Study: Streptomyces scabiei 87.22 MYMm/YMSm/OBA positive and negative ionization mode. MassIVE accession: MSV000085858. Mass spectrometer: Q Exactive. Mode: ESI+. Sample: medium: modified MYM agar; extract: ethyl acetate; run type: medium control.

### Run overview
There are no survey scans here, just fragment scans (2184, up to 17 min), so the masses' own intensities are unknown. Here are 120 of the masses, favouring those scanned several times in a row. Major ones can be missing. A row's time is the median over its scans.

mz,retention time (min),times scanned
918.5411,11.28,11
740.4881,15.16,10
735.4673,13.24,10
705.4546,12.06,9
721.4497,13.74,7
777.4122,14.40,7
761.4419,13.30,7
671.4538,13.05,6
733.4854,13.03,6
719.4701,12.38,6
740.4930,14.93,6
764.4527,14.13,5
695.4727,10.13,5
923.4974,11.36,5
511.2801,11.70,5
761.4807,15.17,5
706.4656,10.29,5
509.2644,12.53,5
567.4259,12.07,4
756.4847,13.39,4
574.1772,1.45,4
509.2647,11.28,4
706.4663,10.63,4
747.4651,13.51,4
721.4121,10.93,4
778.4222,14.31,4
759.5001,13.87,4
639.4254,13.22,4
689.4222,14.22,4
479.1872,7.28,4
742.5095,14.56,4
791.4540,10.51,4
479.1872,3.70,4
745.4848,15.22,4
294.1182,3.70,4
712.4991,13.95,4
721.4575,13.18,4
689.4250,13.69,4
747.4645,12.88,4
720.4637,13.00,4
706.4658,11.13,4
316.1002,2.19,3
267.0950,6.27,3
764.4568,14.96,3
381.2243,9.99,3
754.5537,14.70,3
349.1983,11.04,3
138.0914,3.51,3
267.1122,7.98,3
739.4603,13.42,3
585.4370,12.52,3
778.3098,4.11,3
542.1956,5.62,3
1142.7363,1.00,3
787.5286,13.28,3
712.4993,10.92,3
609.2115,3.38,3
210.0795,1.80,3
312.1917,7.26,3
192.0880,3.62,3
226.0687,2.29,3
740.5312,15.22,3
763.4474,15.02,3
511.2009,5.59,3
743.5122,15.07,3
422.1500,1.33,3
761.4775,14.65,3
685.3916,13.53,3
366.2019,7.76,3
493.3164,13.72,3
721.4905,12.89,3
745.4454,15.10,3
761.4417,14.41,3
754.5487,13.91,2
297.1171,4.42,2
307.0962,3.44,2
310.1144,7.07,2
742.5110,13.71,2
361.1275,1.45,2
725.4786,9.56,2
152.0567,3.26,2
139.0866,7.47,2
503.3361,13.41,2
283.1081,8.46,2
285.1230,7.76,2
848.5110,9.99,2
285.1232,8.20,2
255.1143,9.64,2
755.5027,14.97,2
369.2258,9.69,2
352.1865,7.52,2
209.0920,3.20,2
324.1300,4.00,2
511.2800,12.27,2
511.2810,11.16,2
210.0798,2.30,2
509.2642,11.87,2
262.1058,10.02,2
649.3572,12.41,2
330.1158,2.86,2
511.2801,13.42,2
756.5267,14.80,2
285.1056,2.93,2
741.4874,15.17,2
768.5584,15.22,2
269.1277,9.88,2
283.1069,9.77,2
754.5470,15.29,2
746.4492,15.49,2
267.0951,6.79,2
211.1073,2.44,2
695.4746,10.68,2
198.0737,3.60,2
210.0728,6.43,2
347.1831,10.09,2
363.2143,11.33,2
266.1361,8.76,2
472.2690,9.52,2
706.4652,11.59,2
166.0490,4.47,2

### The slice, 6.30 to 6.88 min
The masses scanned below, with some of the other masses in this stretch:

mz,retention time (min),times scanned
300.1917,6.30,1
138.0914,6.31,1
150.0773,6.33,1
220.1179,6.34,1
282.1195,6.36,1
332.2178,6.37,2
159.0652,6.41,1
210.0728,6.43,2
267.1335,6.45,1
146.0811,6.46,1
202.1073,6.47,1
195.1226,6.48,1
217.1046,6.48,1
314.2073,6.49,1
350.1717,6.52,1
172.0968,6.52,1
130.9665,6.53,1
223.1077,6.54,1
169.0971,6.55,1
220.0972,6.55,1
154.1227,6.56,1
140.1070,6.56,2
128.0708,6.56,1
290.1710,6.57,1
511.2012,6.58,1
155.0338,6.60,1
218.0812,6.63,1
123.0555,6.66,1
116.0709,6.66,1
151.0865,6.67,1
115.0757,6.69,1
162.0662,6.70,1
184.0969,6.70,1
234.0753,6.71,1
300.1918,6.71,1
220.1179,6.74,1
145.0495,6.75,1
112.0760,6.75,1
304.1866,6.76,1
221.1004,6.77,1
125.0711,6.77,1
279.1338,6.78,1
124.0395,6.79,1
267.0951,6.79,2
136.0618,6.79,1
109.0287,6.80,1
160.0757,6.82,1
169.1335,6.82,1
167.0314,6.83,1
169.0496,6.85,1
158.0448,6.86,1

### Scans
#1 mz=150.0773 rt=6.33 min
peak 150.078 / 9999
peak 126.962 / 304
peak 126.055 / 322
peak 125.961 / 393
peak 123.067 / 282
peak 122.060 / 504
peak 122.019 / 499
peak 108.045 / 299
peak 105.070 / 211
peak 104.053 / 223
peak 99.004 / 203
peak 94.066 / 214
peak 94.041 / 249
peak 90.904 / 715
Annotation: Ion formula probably C6H8N5+.

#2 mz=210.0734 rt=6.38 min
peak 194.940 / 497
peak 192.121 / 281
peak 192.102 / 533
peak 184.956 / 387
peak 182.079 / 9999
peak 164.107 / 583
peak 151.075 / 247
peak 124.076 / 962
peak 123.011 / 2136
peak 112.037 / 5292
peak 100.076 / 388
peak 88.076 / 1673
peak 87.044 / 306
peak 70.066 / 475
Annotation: Precursor loses CO to 182.079. By mass alone: 124.076 C7H10NO+, 88.076 C4H10NO+. Ranked ion formulas (unconfirmed): C8H13NNaO4+ 0.10. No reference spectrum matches.

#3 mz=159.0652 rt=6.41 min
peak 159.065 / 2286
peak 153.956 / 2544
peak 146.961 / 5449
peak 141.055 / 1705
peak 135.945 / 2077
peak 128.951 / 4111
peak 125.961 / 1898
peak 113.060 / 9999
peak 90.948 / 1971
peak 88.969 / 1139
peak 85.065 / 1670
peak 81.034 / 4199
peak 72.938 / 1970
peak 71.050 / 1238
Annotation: Ion formula probably C7H11O4+. This spectrum alone may not be enough to confirm it. Some main peaks are unassigned, so the spectrum may be mixed.

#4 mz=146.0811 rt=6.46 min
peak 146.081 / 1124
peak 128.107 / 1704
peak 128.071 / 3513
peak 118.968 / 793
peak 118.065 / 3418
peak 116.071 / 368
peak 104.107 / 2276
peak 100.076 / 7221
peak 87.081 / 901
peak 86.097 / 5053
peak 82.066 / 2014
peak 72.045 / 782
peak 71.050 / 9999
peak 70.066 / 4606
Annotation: C6H12NO3+; most likely C6H11NO3 as [M+H]+. No structure assigned.
Fragment ions: 146.081 precursor | 128.071 C6H10NO2+ (H2O lost) | 100.076 C5H10NO+ (CH2O2 lost) | 87.081 C5H11O+ (CHNO2 lost) | 82.066 C5H8N+ (CH2O2 + H2O lost) | 72.045 C3H6NO+ (C3H6O2 lost) | 71.050 C4H7O+ (C2H5NO2 lost) | 70.066 C4H8N+ (C2H4O3 lost)

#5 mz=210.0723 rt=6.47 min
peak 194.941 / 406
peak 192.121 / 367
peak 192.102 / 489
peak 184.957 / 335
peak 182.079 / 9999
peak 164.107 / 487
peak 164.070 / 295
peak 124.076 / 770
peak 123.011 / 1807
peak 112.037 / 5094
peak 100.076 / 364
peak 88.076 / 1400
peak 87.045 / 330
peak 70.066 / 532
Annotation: Precursor loses CO to 182.079. By mass alone: 124.076 C7H10NO+, 88.076 C4H10NO+. No formula scored well. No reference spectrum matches.

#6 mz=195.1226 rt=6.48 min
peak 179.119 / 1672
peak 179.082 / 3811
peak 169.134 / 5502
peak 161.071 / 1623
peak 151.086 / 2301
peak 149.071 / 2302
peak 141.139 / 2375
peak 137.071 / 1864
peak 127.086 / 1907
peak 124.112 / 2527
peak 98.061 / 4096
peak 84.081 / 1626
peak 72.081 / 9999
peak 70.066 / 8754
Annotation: By mass alone: 149.071 C8H9N2O+, 137.071 C7H9N2O+, 127.086 C6H11N2O+, 124.112 C8H14N+, 98.061 C5H8NO+, 84.081 C5H10N+. No formula scored well. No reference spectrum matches.

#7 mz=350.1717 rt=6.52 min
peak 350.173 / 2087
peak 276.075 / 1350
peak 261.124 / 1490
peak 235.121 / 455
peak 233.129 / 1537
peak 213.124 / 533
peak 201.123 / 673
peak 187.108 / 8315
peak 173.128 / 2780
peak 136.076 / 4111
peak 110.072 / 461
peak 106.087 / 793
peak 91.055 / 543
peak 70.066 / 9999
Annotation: [M+H]+ of C17H23N3O5; a weak lead is Tyr-Pro-Ala, CC(NC(=O)C1CCCN1C(=O)C(N)Cc1ccc(O)cc1)C(=O)O or something close to it.
Fragment ions: 350.173 precursor | 276.075 C13H12N2O5+• | 261.124 C14H17N2O3+ (C3H7NO2 lost) | 233.129 C13H17N2O2+ | 213.124 C10H17N2O3+ | 201.123 C9H17N2O3+ | 187.108 C8H15N2O3+ | 173.128 C8H17N2O2+ | 136.076 C8H10NO+ | 110.072 C5H8N3+ | 106.087 C4H12NO2+ | 91.055 C7H7+ | 70.066 C4H8N+

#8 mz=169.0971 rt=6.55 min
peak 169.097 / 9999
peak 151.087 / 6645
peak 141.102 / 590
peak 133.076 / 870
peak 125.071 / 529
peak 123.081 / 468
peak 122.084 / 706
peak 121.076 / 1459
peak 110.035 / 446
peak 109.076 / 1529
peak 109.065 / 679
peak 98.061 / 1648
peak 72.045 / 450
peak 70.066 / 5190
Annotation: [M+H]+ of C8H12N2O2; best candidate, uncertain: Cyclo(-Ala-Pro), CC1N=C(O)C2CCCN2C1=O.
Fragment ions: 169.097 precursor | 151.087 C8H11N2O+ (H2O lost) | 141.102 C7H13N2O+ (CO lost) | 133.076 C8H9N2+ (2 H2O lost) | 125.071 C6H9N2O+ (C2H4O lost) | 122.084 C7H10N2+• | 121.076 C7H9N2+ (CH4O2 lost) | 109.076 C6H9N2+ (C2H4O2 lost) | 109.065 C7H9O+ (CH4N2O lost) | 98.061 C5H8NO+ (C3H5NO lost) | 72.045 C3H6NO+ (C5H7NO lost) | 70.066 C4H8N+ (C4H5NO2 lost)
Possible structures for C8H12N2O2 [M+H]+ (probability): Cyclo(-Ala-Pro), CC1N=C(O)C2CCCN2C1=O 0.53 | N-ethenyl-N-[2-[ethenyl(formyl)amino]ethyl]formamide, C=CN(C=O)CCN(C=C)C=O 0.03 | 3-[2-[[(Z)-3-oxoprop-1-enyl]amino]ethylamino]prop-2-enal, O=CC=CNCCNC=CC=O 0.03 | other 0.41

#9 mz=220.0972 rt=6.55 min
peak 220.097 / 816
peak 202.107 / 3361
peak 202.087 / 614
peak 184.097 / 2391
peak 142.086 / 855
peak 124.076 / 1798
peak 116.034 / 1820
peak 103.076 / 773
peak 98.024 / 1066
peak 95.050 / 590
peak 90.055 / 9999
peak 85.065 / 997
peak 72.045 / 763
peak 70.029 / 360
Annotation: Ion formula probably C12H14NO3+.
Fragment ions: 220.097 precursor | 202.087 C12H12NO2+ (H2O lost) | 124.076 C7H10NO+ (C5H4O2 lost) | 116.034 C4H6NO3+ | 98.024 C4H4NO2+ | 95.050 C6H7O+ | 90.055 C3H8NO2+ | 85.065 C5H9O+ | 72.045 C3H6NO+

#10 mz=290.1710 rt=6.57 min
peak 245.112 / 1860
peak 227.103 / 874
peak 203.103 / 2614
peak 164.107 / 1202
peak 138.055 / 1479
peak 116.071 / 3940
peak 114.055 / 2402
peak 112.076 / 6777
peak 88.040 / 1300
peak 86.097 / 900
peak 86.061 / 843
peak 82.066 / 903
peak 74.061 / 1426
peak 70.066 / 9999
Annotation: Ion formula probably C12H24N3O5+.
Fragment ions: 227.103 C10H15N2O4+ | 203.103 C8H15N2O4+ (C4H9NO lost) | 164.107 C10H14NO+ | 138.055 C7H8NO2+ | 116.071 C5H10NO2+ | 114.055 C5H8NO2+ | 112.076 C6H10NO+ | 88.040 C3H6NO2+ | 86.097 C5H12N+ | 86.061 C4H8NO+ | 82.066 C5H8N+ | 74.061 C3H8NO+ | 70.066 C4H8N+

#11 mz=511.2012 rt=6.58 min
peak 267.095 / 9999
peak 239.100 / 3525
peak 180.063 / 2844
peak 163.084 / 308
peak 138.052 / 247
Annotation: Ion formula probably C20H32N4NaO10+.
Fragment ions: 267.095 C10H16N2NaO5+ | 239.100 C9H16N2NaO4+ | 180.063 C7H11NNaO3+

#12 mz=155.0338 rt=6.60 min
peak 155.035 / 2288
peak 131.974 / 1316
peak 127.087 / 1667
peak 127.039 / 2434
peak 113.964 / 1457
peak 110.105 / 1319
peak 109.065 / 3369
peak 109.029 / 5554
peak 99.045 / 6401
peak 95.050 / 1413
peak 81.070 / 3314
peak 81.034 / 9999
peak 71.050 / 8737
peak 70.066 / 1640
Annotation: Precursor loses CO to 127.039, CH2O2 to 109.029, C2H2O3 to 81.034. By mass alone: 127.039 C6H7O3+, 109.029 C6H5O2+, 99.045 C5H7O2+, 95.050 C6H7O+, 81.034 C5H5O+. No formula scored well. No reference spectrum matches.

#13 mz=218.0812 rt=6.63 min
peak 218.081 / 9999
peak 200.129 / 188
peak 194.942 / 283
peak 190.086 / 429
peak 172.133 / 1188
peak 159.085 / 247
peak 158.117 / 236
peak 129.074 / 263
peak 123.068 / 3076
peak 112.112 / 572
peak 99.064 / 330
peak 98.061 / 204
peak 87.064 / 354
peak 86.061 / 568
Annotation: Ion formula probably C12H12NO3+. This spectrum alone may not be enough to confirm it.
Fragment ions: 218.081 precursor | 190.086 C11H12NO2+ (CO lost) | 123.068 C7H9NO+• | 98.061 C5H8NO+ | 86.061 C4H8NO+

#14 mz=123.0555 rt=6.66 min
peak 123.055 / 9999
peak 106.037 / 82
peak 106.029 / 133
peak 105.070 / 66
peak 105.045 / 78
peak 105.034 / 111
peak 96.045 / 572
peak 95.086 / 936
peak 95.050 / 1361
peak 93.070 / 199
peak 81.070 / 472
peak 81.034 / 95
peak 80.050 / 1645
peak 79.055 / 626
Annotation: [M+H]+ of C6H6N2O; a weak lead is Nicotinamide, NC(=O)c1cccnc1 or something close to it.

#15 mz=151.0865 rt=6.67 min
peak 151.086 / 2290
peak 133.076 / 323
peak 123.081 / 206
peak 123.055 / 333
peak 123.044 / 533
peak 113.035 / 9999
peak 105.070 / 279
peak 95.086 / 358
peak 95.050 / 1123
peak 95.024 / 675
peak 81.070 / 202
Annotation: The ion is C8H11N2O+. Some main peaks are unassigned, so the spectrum may be mixed.

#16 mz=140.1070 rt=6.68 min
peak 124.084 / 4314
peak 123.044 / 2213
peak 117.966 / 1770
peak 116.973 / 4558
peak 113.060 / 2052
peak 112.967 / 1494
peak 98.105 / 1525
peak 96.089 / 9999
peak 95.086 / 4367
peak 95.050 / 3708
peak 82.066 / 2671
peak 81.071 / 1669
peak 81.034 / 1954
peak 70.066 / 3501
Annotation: C8H14NO+; most likely C8H13NO as [M+H]+. No structure assigned. Some main peaks are unassigned, so the spectrum may be mixed.

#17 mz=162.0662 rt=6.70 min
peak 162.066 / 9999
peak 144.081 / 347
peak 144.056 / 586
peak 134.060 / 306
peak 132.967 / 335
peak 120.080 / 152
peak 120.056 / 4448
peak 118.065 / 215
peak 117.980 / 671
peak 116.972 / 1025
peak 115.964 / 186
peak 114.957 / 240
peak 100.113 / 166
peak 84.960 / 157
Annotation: C8H8N3O+; most likely C8H7N3O as [M+H]+. No structure assigned.
Fragment ions: 162.066 precursor | 144.056 C8H6N3+ (H2O lost) | 120.056 C6H6N3+ (C2H2O lost)

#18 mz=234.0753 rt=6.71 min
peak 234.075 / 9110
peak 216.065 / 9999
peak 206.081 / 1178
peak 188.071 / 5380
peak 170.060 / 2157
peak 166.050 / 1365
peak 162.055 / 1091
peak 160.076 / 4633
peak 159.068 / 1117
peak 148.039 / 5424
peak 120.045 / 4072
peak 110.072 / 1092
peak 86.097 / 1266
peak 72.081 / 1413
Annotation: Ion formula probably C12H12NO4+. This spectrum alone may not be enough to confirm it.
Fragment ions: 234.075 precursor | 216.065 C12H10NO3+ (H2O lost) | 206.081 C11H12NO3+ (CO lost) | 188.071 C11H10NO2+ (CH2O2 lost) | 170.060 C11H8NO+ (CH2O2 + H2O lost) | 166.050 C8H8NO3+ (C4H4O lost) | 162.055 C9H8NO2+ (C3H4O2 lost) | 160.076 C10H10NO+ (C2H2O3 lost) | 159.068 C10H9NO+• | 148.039 C8H6NO2+ (C4H6O2 lost) | 120.045 C7H6NO+

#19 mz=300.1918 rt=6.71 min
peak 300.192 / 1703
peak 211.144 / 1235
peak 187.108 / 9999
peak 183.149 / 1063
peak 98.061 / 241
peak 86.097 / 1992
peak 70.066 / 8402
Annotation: C14H26N3O4+; most likely C14H25N3O4 as [M+H]+. No structure assigned. Class: Carboxylic acids and derivatives.
Fragment ions: 300.192 precursor | 211.144 C11H19N2O2+ (C3H7NO2 lost) | 187.108 C8H15N2O3+ | 183.149 C10H19N2O+ | 86.097 C5H12N+ | 70.066 C4H8N+
Possible structures for C14H25N3O4 [M+H]+ (probability): Ile-Pro-Ala, CCC(C)C(N)C(=O)N1CCCC1C(=O)NC(C)C(=O)O 0.16 | Leu-Pro-Ala, CC(C)CC(N)C(=O)N1CCCC1C(=O)NC(C)C(=O)O 0.11 | other 0.73

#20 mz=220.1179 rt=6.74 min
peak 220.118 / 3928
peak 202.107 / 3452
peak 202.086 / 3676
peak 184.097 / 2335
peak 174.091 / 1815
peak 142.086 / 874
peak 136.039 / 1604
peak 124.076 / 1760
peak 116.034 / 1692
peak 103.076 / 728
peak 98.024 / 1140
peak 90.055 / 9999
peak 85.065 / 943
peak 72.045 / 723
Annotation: Likely pantothenic acid, CC(C)(CO)C(O)C(=O)NCCC(=O)O (C9H17NO5, [M+H]+).
Fragment ions: 220.118 precursor | 202.107 C9H16NO4+ (H2O lost) | 184.097 C9H14NO3+ (2 H2O lost) | 142.086 C7H12NO2+ (C2H6O3 lost) | 136.039 C7H6NO2+ | 124.076 C7H10NO+ | 116.034 C4H6NO3+ (piece *C(=O)NCCC(=O)O) | 103.076 C5H11O2+ (piece *C(O)C(C)(C)CO) | 98.024 C4H4NO2+ | 90.055 C3H8NO2+ | 85.065 C5H9O+ | 72.045 C3H6NO+
Possible structures for C9H17NO5 [M+H]+ (probability): pantothenic acid, CC(C)(CO)C(O)C(=O)NCCC(=O)O 0.84 | other 0.16

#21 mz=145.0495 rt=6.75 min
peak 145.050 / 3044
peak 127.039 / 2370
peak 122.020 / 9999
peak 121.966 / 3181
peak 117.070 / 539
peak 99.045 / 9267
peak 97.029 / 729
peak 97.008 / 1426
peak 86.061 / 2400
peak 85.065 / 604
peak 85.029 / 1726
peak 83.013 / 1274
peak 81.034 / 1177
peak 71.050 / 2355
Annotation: The ion is C6H9O4+.
Fragment ions: 145.050 precursor | 127.039 C6H7O3+ (H2O lost) | 99.045 C5H7O2+ (CH2O2 lost) | 97.029 C5H5O2+ (CH4O2 lost) | 85.029 C4H5O2+ (C2H4O2 lost) | 83.013 C4H3O2+ (C2H6O2 lost) | 81.034 C5H5O+ (CH2O2 + H2O lost) | 71.050 C4H7O+ (C2H2O3 lost)

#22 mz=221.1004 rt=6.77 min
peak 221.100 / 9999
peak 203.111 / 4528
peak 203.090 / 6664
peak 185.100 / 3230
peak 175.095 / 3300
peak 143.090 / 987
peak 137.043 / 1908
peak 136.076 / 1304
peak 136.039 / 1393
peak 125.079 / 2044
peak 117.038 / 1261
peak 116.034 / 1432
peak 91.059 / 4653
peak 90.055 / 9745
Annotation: Precursor loses H2O to 203.090, CH2O2 to 175.095. By mass alone: 90.055 C3H8NO2+. No formula scored well. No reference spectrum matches.

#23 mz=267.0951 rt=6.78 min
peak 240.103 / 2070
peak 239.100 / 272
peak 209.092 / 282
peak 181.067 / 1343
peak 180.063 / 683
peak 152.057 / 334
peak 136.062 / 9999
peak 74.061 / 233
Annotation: C10H16N2NaO5+; most likely C10H16N2O5 as [M+Na]+. No structure assigned. Another ion of the same compound would help confirm this.
Fragment ions: 180.063 C7H11NNaO3+ (C3H5NO2 lost)

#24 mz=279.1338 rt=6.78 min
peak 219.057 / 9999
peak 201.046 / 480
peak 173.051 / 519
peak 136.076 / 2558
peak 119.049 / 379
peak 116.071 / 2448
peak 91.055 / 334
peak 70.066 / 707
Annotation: Ion formula probably C14H19N2O4+.

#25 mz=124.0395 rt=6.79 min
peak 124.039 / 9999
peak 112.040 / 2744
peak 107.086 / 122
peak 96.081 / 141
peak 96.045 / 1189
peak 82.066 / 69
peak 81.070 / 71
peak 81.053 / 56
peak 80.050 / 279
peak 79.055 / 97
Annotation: C6H6NO2+; most likely C6H5NO2 as [M+H]+. No structure assigned.
Fragment ions: 124.039 precursor | 96.045 C5H6NO+ (CO lost) | 80.050 C5H6N+ (CO2 lost)

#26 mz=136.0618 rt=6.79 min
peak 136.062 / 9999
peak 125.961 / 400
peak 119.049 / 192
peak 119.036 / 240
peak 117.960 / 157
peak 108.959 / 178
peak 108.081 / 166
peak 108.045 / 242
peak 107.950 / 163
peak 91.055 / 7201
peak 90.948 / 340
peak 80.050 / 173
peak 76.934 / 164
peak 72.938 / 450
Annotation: The ion is C5H6N5+.

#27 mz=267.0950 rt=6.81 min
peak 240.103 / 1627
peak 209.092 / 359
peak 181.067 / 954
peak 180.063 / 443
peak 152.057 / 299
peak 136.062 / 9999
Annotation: C10H16N2NaO5+; most likely C10H16N2O5 as [M+Na]+. No structure assigned. Class: Carboxylic acids and derivatives. Another ion of the same compound would help confirm this.
Fragment ions: 180.063 C7H11NNaO3+ (C3H5NO2 lost)

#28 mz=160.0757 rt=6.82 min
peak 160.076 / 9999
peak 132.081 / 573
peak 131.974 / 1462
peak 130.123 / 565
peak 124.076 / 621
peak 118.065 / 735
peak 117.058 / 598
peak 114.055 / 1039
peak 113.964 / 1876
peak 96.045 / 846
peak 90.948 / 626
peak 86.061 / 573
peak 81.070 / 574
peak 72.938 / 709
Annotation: C10H10NO+; most likely C10H9NO as [M+H]+. No structure assigned.

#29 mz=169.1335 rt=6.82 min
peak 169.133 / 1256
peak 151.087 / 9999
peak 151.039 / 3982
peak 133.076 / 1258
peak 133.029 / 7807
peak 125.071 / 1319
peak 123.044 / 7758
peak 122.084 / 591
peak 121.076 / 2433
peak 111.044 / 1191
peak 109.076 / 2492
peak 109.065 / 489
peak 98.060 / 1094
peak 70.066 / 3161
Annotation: Ion formula probably C9H17N2O+. This scan alone may not settle the call. Some main peaks are unassigned, so the spectrum may be mixed.

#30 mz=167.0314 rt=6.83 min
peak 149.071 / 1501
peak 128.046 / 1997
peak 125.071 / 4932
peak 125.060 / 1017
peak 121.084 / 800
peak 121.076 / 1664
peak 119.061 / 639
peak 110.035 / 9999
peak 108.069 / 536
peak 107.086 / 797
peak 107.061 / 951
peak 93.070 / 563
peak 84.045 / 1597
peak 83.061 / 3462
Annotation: The ion is C6H8NaO4+. Another ion of the same compound would help confirm this.

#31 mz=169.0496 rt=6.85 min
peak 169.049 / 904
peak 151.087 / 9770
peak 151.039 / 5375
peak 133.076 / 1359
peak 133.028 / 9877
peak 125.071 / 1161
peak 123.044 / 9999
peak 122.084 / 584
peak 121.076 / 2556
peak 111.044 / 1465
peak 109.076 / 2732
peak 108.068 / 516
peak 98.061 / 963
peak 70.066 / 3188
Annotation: Precursor loses H2O to 151.039, 2 H2O to 133.028, CH2O2 to 123.044. By mass alone: 123.044 C7H7O2+, 111.044 C6H7O2+. No formula scored well. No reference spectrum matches.

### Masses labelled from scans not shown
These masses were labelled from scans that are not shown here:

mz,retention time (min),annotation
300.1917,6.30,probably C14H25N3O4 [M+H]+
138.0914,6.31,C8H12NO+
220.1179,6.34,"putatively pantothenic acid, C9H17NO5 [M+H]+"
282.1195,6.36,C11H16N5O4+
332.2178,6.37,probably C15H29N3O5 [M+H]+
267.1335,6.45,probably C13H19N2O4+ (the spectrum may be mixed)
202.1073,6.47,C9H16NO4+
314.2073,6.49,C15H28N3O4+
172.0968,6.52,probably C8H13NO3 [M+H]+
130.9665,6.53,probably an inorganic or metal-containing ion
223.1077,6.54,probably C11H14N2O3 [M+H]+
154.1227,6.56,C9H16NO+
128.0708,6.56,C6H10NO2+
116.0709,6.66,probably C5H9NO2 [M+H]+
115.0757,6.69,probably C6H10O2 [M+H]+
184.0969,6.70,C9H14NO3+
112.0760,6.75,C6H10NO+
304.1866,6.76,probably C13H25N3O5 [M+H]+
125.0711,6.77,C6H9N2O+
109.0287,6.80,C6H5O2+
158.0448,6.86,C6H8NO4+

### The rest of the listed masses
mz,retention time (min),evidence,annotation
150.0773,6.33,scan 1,tentatively C6H8N5+
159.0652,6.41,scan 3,tentatively C7H11O4+ (the spectrum may be mixed)
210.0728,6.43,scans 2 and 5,unassigned
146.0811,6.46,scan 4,probably C6H11NO3 [M+H]+
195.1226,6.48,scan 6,unassigned
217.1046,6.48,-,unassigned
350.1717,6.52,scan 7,"tentatively Tyr-Pro-Ala or an isomer, C17H23N3O5 [M+H]+"
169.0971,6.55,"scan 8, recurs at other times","tentatively Cyclo(-Ala-Pro), C8H12N2O2 [M+H]+ (perhaps background, or a peak's tail)"
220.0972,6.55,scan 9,tentatively C12H14NO3+
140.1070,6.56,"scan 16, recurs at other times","probably C8H13NO [M+H]+ (the spectrum may be mixed) (perhaps background, or a peak's tail)"
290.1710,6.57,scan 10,tentatively C12H24N3O5+
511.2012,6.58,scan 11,tentatively C20H32N4NaO10+
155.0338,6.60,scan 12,unassigned
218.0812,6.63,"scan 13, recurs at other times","tentatively C12H12NO3+ (perhaps background, or a peak's tail)"
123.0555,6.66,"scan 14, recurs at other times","tentatively Nicotinamide or an isomer, C6H6N2O [M+H]+ (perhaps background, or a peak's tail)"
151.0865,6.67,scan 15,probably C8H11N2O+ (the spectrum may be mixed)
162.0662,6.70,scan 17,probably C8H7N3O [M+H]+
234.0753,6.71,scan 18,tentatively C12H12NO4+
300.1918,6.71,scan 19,probably C14H25N3O4 [M+H]+
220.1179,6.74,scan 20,"likely pantothenic acid, C9H17NO5 [M+H]+"
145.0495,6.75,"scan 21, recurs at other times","C6H9O4+ (perhaps background, or a peak's tail)"
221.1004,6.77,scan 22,unassigned
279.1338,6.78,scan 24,tentatively C14H19N2O4+
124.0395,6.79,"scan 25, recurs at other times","probably C6H5NO2 [M+H]+ (perhaps background, or a peak's tail)"
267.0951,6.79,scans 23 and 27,probably C10H16N2O5 [M+Na]+
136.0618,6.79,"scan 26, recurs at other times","probably C5H6N5+ (perhaps background, or a peak's tail)"
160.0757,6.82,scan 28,probably C10H9NO [M+H]+
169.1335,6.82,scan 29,tentatively C9H17N2O+ (the spectrum may be mixed)
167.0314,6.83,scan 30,probably C6H8NaO4+
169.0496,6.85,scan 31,unassigned